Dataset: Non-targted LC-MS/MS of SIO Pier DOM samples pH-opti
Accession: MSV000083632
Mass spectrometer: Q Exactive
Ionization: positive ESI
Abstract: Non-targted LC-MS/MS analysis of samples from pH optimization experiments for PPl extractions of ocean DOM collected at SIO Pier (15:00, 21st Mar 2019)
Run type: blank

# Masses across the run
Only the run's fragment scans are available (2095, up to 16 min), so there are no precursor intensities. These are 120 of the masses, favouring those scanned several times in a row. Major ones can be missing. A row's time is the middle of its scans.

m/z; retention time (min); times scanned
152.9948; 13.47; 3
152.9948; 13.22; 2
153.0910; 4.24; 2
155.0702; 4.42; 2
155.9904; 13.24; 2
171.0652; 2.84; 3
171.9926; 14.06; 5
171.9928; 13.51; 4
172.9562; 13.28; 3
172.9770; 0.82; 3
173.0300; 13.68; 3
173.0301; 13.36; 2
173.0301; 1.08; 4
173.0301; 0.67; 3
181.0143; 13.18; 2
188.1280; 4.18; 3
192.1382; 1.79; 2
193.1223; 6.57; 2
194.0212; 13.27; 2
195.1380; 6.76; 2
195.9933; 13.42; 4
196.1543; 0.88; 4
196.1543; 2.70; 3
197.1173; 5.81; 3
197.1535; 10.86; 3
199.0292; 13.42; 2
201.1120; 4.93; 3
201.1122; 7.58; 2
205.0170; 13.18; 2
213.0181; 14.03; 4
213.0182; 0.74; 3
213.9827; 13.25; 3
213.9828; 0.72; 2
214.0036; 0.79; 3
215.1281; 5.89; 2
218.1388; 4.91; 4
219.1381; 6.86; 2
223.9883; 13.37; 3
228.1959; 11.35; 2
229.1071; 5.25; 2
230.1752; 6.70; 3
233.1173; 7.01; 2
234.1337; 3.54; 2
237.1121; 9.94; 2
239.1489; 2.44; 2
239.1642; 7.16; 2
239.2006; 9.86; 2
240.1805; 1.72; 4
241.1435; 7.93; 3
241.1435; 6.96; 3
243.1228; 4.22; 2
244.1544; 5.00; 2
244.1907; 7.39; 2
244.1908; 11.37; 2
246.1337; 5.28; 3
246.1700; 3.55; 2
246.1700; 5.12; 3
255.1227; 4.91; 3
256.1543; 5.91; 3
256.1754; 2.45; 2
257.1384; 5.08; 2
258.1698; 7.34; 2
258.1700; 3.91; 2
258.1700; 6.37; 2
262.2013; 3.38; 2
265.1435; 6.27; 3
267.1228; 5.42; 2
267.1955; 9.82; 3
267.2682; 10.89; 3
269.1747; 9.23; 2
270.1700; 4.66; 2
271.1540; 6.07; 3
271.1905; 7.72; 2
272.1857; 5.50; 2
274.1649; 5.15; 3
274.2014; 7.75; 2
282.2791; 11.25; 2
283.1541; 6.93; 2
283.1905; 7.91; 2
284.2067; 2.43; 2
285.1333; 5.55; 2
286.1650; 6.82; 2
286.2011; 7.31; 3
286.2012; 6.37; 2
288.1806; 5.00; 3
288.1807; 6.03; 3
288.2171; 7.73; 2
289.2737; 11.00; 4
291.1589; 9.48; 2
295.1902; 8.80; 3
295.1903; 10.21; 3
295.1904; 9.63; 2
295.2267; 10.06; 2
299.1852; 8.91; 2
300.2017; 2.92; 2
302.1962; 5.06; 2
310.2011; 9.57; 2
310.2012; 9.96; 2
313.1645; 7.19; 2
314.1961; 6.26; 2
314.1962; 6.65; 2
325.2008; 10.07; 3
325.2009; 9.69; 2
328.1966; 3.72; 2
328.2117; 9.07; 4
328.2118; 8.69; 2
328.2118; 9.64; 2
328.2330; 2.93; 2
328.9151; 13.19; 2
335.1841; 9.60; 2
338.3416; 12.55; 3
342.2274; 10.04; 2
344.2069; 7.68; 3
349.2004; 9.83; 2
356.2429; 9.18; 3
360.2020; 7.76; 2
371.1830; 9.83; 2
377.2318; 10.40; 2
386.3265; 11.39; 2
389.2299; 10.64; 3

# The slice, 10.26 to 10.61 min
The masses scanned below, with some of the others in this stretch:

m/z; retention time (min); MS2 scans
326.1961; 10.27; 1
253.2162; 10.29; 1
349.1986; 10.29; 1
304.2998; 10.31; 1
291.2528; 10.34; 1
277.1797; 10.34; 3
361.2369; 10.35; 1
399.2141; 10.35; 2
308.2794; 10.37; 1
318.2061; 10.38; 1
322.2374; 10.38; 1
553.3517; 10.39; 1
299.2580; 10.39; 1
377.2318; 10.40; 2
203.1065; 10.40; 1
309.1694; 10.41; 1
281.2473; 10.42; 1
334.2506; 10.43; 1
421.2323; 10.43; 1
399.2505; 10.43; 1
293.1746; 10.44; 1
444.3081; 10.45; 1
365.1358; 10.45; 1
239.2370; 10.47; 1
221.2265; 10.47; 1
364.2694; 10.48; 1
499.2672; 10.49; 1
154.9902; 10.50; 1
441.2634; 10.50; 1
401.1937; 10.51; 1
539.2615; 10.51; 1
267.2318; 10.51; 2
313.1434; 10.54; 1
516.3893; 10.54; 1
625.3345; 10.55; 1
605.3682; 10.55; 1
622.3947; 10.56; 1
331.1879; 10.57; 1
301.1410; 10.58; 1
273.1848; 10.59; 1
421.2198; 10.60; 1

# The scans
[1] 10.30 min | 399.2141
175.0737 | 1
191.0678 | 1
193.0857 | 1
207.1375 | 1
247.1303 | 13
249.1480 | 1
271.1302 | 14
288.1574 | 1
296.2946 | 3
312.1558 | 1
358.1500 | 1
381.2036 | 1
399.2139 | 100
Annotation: Ion formula probably C22H32NaO5+. Confidence 0.69.
Peak assignments: 399.2139 precursor | 381.2036 C22H30NaO4+ | 271.1302 C15H20NaO3+ | 249.1480 C15H21O3+ | 247.1303 C13H20NaO3+ | 207.1375 C13H19O2+ | 193.0857 C11H13O3+ | 191.0678 C9H12NaO3+ | 175.0737 C9H12NaO2+

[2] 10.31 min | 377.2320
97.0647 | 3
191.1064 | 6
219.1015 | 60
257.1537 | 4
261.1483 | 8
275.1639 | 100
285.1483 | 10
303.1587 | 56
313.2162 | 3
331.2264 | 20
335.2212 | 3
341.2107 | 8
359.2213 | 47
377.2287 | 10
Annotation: Ion formula C22H33O5+; adduct and structure open. Confidence 1.00.
Peak assignments: 377.2287 precursor | 359.2213 C22H31O4+ | 341.2107 C22H29O3+ | 331.2264 C21H31O3+ | 303.1587 C18H23O4+ | 275.1639 C17H23O3+ | 261.1483 C16H21O3+ | 219.1015 C13H15O3+ | 191.1064 C12H15O2+

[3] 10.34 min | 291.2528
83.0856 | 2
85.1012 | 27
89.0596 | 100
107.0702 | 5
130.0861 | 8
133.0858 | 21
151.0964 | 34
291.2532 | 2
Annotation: Ion formula C16H35O4+; adduct and structure open. Confidence 1.00. Likely class: Organooxygen compounds.
Peak assignments: 291.2532 precursor | 151.0964 C6H15O4+ | 107.0702 C4H11O3+ | 85.1012 C6H13+

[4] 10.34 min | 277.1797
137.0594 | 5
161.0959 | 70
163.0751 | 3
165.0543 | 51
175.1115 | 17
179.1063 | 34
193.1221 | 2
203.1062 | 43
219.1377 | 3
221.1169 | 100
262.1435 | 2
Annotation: Ion formula C17H25O3+; adduct and structure open. Confidence 1.00.
Peak assignments: 221.1169 C13H17O3+ | 203.1062 C13H15O2+ | 179.1063 C11H15O2+ | 175.1115 C12H15O+ | 165.0543 C9H9O3+ | 161.0959 C11H13O+ | 137.0594 C8H9O2+

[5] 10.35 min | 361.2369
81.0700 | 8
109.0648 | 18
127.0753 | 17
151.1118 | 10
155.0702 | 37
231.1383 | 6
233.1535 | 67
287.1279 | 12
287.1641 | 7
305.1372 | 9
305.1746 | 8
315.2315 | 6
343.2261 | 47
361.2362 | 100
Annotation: Ion formula C22H33O4+; adduct and structure open. Confidence 0.99.
Peak assignments: 361.2362 precursor | 343.2261 C22H31O3+ | 315.2315 C21H31O2+ | 305.1746 C18H25O4+ | 287.1641 C18H23O3+ | 233.1535 C15H21O2+ | 231.1383 C15H19O2+ | 155.0702 C8H11O3+ | 151.1118 C10H15O+ | 127.0753 C7H11O2+ | 109.0648 C7H9O+ | 81.0700 C6H9+

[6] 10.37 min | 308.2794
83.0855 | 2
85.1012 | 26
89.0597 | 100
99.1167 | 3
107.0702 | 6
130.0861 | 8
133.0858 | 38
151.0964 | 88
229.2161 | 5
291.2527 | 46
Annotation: Tentatively 2-[2-(2-decoxyethoxy)ethoxy]ethanol, CCCCCCCCCCOCCOCCOCCO or a related isomer (C16H34O4, [M+NH4]+). Confidence 0.56. Likely class: Organooxygen compounds.
Peak assignments: 291.2527 C16H35O4+ | 229.2161 C14H29O2+ | 151.0964 C6H15O4+ | 107.0702 C4H11O3+ | 85.1012 C6H13+

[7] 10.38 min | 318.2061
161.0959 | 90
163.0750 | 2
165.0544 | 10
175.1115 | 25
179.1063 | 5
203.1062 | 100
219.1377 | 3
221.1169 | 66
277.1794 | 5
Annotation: Ion formula C19H28NO3+; adduct and structure open. Confidence 0.99.
Peak assignments: 277.1794 C17H25O3+ | 221.1169 C13H17O3+ | 203.1062 C13H15O2+ | 179.1063 C11H15O2+ | 175.1115 C12H15O+ | 165.0544 C9H9O3+ | 161.0959 C11H13O+

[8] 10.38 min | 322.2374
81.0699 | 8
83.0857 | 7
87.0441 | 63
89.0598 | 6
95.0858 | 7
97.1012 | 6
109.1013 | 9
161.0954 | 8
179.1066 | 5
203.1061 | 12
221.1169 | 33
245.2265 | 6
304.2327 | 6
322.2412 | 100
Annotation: Tentative formulas, best first: C19H32NO3+, score 0.79. The first would be C19H31NO3 as [M+H]+. Under C19H32NO3+: assigned product ions: 245.2265 C18H29+, 221.1169 C13H17O3+, 179.1066 C11H15O2+, 161.0954 C11H13O+, 109.1013 C8H13+, 97.1012 C7H13+, 95.0858 C7H11+, 87.0441 C4H7O2+, 83.0857 C6H11+, 81.0699 C6H9+.

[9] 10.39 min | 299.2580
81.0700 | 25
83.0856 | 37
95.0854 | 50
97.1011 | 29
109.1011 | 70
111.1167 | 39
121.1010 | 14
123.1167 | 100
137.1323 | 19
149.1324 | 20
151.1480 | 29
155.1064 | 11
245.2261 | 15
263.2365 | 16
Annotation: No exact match. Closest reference: FA 18:2 ([M+H]+ 281.2475), shifted by +18.0106 (+H2O). (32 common, 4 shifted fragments) Ion formula C18H35O3+. The scaffold is a hypothesis.
Peak assignments: 263.2365 C18H31O+ | 245.2261 C18H29+ | 155.1064 C9H15O2+ | 151.1480 C11H19+ | 149.1324 C11H17+ | 137.1323 C10H17+ | 123.1167 C9H15+ | 121.1010 C9H13+ | 111.1167 C8H15+ | 109.1011 C8H13+ | 97.1011 C7H13+ | 95.0854 C7H11+ | 83.0856 C6H11+ | 81.0700 C6H9+

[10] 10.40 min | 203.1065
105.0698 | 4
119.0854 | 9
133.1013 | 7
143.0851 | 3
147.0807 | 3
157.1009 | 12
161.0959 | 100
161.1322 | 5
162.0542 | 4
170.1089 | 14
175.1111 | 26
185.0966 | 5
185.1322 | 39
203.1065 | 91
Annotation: Ion formula C13H15O2+; adduct and structure open. Confidence 1.00.
Peak assignments: 203.1065 precursor | 185.0966 C13H13O+ | 175.1111 C12H15O+ | 161.0959 C11H13O+ | 157.1009 C12H13+ | 133.1013 C10H13+ | 119.0854 C9H11+

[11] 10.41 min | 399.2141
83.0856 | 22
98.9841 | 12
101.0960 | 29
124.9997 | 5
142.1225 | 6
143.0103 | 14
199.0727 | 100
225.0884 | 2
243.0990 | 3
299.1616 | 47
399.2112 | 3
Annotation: Tentative formulas, best first: C17H36O8P+, score 0.49; C22H32NaO5+, score 0.17. Fragments with one fitting formula: 142.1225 C8H16NO+, 101.0960 C6H13O+, 83.0856 C6H11+.

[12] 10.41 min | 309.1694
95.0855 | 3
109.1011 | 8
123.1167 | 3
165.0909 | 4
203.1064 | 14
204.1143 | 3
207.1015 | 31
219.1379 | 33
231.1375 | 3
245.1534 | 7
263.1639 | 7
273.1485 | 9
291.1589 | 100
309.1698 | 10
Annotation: C17H25O5+; most likely C17H24O5 as [M+H]+. No structure assigned. Confidence 0.83.
Ranked candidates for C17H24O5 [M+H]+: COC1=C(C)C2(O)C(C)C(=O)OC3CCC(C)C(C1=O)C32C (0.06) | CC1(C)C(=O)C2=CC3(CCCCC3)OOC2(O)C(C)(C)C1=O (0.04) | not listed (0.90)
Peak assignments: 309.1698 precursor | 291.1589 C17H23O4+ | 273.1485 C17H21O3+ | 263.1639 C16H23O3+ | 245.1534 C16H21O2+ | 219.1379 C14H19O2+ | 207.1015 C12H15O3+ | 203.1064 C13H15O2+ | 165.0909 C10H13O2+ | 109.1011 C8H13+

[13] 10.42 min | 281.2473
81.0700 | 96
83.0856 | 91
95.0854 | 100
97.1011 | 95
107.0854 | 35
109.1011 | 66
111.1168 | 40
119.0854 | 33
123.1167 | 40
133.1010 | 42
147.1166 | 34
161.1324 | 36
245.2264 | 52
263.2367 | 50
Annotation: Ion formula C18H33O2+; adduct and structure open. Confidence 1.00. Likely class: Fatty Acyls.
Peak assignments: 263.2367 C18H31O+ | 245.2264 C18H29+ | 147.1166 C11H15+ | 133.1010 C10H13+ | 123.1167 C9H15+ | 119.0854 C9H11+ | 111.1168 C8H15+ | 109.1011 C8H13+ | 107.0854 C8H11+ | 97.1011 C7H13+ | 95.0854 C7H11+ | 83.0856 C6H11+ | 81.0700 C6H9+

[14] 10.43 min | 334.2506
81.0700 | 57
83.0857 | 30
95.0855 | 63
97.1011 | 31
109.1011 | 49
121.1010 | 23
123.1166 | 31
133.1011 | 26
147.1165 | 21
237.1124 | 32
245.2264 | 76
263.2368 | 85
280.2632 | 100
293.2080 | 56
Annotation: Fragments with one fitting formula: 147.1165 C11H15+, 133.1011 C10H13+, 123.1166 C9H15+, 121.1010 C9H13+, 109.1011 C8H13+, 97.1011 C7H13+, 95.0855 C7H11+, 83.0857 C6H11+, 81.0700 C6H9+.

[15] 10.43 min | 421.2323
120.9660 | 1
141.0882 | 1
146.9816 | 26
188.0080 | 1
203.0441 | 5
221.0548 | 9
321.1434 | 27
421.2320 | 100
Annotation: C18H39NaO7P+; most likely C18H39O7P as [M+Na]+. No structure assigned. Confidence 1.00. Likely class: Organic phosphoric acids and derivatives.
Ranked candidates for C18H39O7P [M+Na]+: Tri(butoxyethyl)phosphate, CCCCOCCOP(=O)(OCCOCCCC)OCCOCCCC (0.17) | not listed (0.83)
Peak assignments: 421.2320 precursor | 321.1434 C12H27NaO6P+ | 221.0548 C6H15NaO5P+ | 203.0441 C6H13NaO4P+ | 146.9816 C2H5NaO4P+ | 141.0882 C6H14NaO2+

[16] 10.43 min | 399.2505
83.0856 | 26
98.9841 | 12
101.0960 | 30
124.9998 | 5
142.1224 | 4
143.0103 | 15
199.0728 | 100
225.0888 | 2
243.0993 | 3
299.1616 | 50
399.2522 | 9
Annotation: Appears at about the same time as scan 15, and together they fit one molecule, C18H39O7P, as [M+Na]+ there and [M+H]+ here. Level 2: Tri(butoxyethyl)phosphate | C18H39O7P | [M+H]+ | O(CCCC)CCOP(=O)(OCCOCCCC)OCCOCCCC. (Organic phosphoric acids and derivatives).
Peak assignments: 399.2522 precursor | 299.1616 C12H28O6P+ (*OP(=O)(OCCOCCCC)OCCOCCCC) | 243.0993 C8H20O6P+ | 225.0888 C8H18O5P+ | 199.0728 C6H16O5P+ | 143.0103 C2H8O5P+ | 124.9998 C2H6O4P+ | 101.0960 C6H13O+ (*CCOCCCC) | 98.9841 H4O4P+ | 83.0856 C6H11+

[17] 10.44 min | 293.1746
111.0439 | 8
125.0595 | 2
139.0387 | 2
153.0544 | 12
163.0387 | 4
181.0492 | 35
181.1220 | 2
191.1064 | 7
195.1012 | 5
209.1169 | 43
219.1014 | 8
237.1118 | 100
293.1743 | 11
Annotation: Ion formula C17H25O4+; adduct and structure open. Confidence 0.99.
Peak assignments: 293.1743 precursor | 237.1118 C13H17O4+ | 219.1014 C13H15O3+ | 209.1169 C12H17O3+ | 195.1012 C11H15O3+ | 191.1064 C12H15O2+ | 181.0492 C9H9O4+ | 163.0387 C9H7O3+ | 153.0544 C8H9O3+ | 111.0439 C6H7O2+

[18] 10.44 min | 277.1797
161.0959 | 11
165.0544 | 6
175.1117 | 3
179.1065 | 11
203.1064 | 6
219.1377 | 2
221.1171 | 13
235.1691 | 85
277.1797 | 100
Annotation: Ion formula C17H25O3+; adduct and structure open. Confidence 1.00.
Peak assignments: 277.1797 precursor | 235.1691 C15H23O2+ | 221.1171 C13H17O3+ | 203.1064 C13H15O2+ | 179.1065 C11H15O2+ | 165.0544 C9H9O3+ | 161.0959 C11H13O+

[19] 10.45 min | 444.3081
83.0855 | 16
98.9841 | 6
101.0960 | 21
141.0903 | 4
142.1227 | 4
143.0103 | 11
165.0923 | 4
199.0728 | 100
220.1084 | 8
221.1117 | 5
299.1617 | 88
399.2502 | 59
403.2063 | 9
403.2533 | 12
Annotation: C20H47NO7P+; most likely C20H43O7P as [M+NH4]+. No structure assigned. Confidence 0.82.
Ranked candidates for C20H43O7P [M+NH4]+: CCCCCCOCCOP(=O)(OCCOCCCC)OCCOCCCC (in silico) (0.10) | not listed (0.90)
Peak assignments: 399.2502 C18H40O7P+ | 299.1617 C12H28O6P+ | 199.0728 C6H16O5P+ | 143.0103 C2H8O5P+ | 101.0960 C6H13O+ | 98.9841 H4O4P+ | 83.0855 C6H11+

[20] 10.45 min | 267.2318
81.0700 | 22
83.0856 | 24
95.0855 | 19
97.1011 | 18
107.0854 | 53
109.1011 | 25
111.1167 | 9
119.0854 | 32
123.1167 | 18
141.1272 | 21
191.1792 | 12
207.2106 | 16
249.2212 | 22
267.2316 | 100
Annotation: Ion formula C17H31O2+; adduct and structure open. Confidence 0.99.
Peak assignments: 267.2316 precursor | 249.2212 C17H29O+ | 207.2106 C15H27+ | 191.1792 C14H23+ | 141.1272 C9H17O+ | 123.1167 C9H15+ | 119.0854 C9H11+ | 111.1167 C8H15+ | 109.1011 C8H13+ | 107.0854 C8H11+ | 97.1011 C7H13+ | 95.0855 C7H11+ | 83.0856 C6H11+ | 81.0700 C6H9+

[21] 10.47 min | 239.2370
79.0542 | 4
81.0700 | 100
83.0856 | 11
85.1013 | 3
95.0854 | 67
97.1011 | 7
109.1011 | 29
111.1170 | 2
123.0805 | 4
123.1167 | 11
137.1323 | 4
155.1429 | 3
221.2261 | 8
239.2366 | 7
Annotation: Ion formula C16H31O+; adduct and structure open. Confidence 1.00. Likely class: Fatty Acyls.
Peak assignments: 239.2366 precursor | 221.2261 C16H29+ | 123.1167 C9H15+ | 109.1011 C8H13+ | 97.1011 C7H13+ | 95.0854 C7H11+ | 83.0856 C6H11+ | 81.0700 C6H9+ | 79.0542 C6H7+

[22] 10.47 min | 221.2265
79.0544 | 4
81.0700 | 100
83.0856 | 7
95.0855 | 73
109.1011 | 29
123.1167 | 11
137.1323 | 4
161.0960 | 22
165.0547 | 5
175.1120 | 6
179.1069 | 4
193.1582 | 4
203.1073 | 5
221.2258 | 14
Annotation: Ion formula C16H29+; adduct and structure open. Confidence 1.00.
Peak assignments: 221.2258 precursor | 123.1167 C9H15+ | 109.1011 C8H13+ | 95.0855 C7H11+ | 83.0856 C6H11+ | 81.0700 C6H9+

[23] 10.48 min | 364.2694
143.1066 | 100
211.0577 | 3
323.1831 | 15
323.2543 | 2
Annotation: Ion formula probably C18H38NO6+. Confidence 0.83.
Peak assignments: 143.1066 C8H15O2+

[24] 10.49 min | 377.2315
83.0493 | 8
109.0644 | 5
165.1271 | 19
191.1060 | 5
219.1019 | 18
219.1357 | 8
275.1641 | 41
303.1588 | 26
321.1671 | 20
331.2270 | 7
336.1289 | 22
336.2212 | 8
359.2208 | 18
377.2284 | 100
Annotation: Losses from the precursor: H2O to 359.2208, CH2O2 to 331.2270. Fragments with one fitting formula: 165.1271 C11H17O+, 109.0644 C7H9O+, 83.0493 C5H7O+.

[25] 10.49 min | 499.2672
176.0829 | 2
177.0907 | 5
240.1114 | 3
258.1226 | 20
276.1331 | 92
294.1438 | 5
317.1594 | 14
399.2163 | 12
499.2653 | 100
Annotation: Ion formula probably C27H40NaO7+. This ion alone may not settle the call. Confidence 0.73.
Peak assignments: 499.2653 precursor | 399.2163 C24H31O5+ | 317.1594 C15H25O7+ | 276.1331 C14H21NaO4+• | 258.1226 C14H19NaO3+• | 177.0907 C11H13O2+

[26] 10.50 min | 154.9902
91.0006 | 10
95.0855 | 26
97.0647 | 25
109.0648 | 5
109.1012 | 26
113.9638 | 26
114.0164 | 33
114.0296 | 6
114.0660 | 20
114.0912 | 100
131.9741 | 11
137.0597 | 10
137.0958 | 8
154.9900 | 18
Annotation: No annotation.

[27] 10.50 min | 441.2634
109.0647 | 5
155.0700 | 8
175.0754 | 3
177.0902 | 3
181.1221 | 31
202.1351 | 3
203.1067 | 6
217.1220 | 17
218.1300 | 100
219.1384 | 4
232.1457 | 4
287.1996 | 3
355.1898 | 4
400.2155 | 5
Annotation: Ion formula C27H37O5+; adduct and structure open. Confidence 0.91.
Peak assignments: 219.1384 C14H19O2+ | 218.1300 C14H18O2+• | 217.1220 C14H17O2+ | 203.1067 C13H15O2+ | 181.1221 C11H17O2+ | 155.0700 C8H11O3+ | 109.0647 C7H9O+

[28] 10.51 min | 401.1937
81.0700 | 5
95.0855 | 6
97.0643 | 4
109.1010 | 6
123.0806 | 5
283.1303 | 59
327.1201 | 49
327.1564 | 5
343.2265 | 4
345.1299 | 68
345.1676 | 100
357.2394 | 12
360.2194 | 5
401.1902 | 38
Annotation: Tentative formulas, best first: C16H34O9P+, score 0.21. Losses from the precursor: C4H8 to 345.1299. Fragments with one fitting formula: 109.1010 C8H13+, 95.0855 C7H11+.

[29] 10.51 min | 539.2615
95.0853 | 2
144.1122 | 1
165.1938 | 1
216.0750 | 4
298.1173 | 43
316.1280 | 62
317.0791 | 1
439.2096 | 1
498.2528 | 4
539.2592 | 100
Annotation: Tentative formulas, best first: C29H40NaO8+, score 0.52; C24H44O11P+, score 0.40. The first would be C29H40O8 as [M+Na]+.

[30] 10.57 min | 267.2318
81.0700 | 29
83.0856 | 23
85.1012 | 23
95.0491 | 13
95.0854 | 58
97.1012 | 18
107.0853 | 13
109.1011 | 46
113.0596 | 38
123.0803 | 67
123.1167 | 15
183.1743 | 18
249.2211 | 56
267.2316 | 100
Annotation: Ion formula C17H31O2+; adduct and structure open. Confidence 1.00.
Peak assignments: 267.2316 precursor | 249.2211 C17H29O+ | 183.1743 C12H23O+ | 123.1167 C9H15+ | 113.0596 C6H9O2+ | 109.1011 C8H13+ | 107.0853 C8H11+ | 97.1012 C7H13+ | 95.0854 C7H11+ | 95.0491 C6H7O+ | 85.1012 C6H13+ | 83.0856 C6H11+ | 81.0700 C6H9+

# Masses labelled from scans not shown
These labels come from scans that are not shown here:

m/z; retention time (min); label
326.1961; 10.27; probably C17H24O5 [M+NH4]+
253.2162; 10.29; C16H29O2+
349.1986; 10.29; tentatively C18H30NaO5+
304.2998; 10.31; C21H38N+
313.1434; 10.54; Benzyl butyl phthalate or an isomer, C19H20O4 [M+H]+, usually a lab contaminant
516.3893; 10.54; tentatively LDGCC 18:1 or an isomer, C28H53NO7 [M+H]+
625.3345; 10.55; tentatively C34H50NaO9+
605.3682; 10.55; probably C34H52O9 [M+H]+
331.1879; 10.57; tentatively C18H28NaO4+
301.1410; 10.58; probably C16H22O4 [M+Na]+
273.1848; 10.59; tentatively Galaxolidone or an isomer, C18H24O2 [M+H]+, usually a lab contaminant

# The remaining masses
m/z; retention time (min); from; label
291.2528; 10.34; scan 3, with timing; probably [M+H]+ of the molecule that gives 308.2794 (tentatively 2-[2-(2-decoxyethoxy)ethoxy]ethanol or an isomer), usually a lab contaminant
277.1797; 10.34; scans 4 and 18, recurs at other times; C17H25O3+ (perhaps background, or a peak's tail)
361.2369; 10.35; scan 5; C22H33O4+
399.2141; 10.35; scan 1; tentatively C22H32NaO5+
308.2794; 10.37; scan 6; tentatively 2-[2-(2-decoxyethoxy)ethoxy]ethanol or an isomer, C16H34O4 [M+NH4]+, usually a lab contaminant
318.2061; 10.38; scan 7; C19H28NO3+
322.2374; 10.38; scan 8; no label
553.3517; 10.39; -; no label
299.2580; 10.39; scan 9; C18H35O3+
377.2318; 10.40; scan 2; C22H33O5+
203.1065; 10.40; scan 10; C13H15O2+
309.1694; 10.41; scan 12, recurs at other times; probably C17H24O5 [M+H]+ (perhaps background, or a peak's tail)
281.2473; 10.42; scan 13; C18H33O2+
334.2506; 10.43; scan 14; no label
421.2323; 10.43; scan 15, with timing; probably [M+Na]+ of the molecule that gives 399.2505 (putatively Tri(butoxyethyl)phosphate), usually a lab contaminant
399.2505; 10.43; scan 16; putatively Tri(butoxyethyl)phosphate, C18H39O7P [M+H]+, usually a lab contaminant
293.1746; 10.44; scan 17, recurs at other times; C17H25O4+ (perhaps background, or a peak's tail)
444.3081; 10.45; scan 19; probably C20H43O7P [M+NH4]+
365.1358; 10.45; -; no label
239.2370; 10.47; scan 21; C16H31O+
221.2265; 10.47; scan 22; C16H29+
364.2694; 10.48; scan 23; tentatively C18H38NO6+
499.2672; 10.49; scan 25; tentatively C27H40NaO7+
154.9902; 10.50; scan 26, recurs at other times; no label (perhaps background, or a peak's tail)
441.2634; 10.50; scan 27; C27H37O5+
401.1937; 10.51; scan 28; no label
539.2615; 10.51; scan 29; no label
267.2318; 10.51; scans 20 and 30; C17H31O2+
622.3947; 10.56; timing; probably [M+NH4]+ of the molecule that gives 605.3682 (C34H52O9)
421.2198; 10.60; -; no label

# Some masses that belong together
- At 10.37 min, 2 masses probably come from one molecule, tentatively 2-[2-(2-decoxyethoxy)ethoxy]ethanol or an isomer (C16H34O4), usually a lab contaminant: 308.2794 [M+NH4]+ and 291.2528 [M+H]+.
- At 10.43 min, 2 masses probably come from one molecule, putatively Tri(butoxyethyl)phosphate (C18H39O7P), usually a lab contaminant: 399.2505 [M+H]+ and 421.2323 [M+Na]+.
- At 10.55 min, 2 masses probably come from one molecule, C34H52O9: 605.3682 [M+H]+ and 622.3947 [M+NH4]+.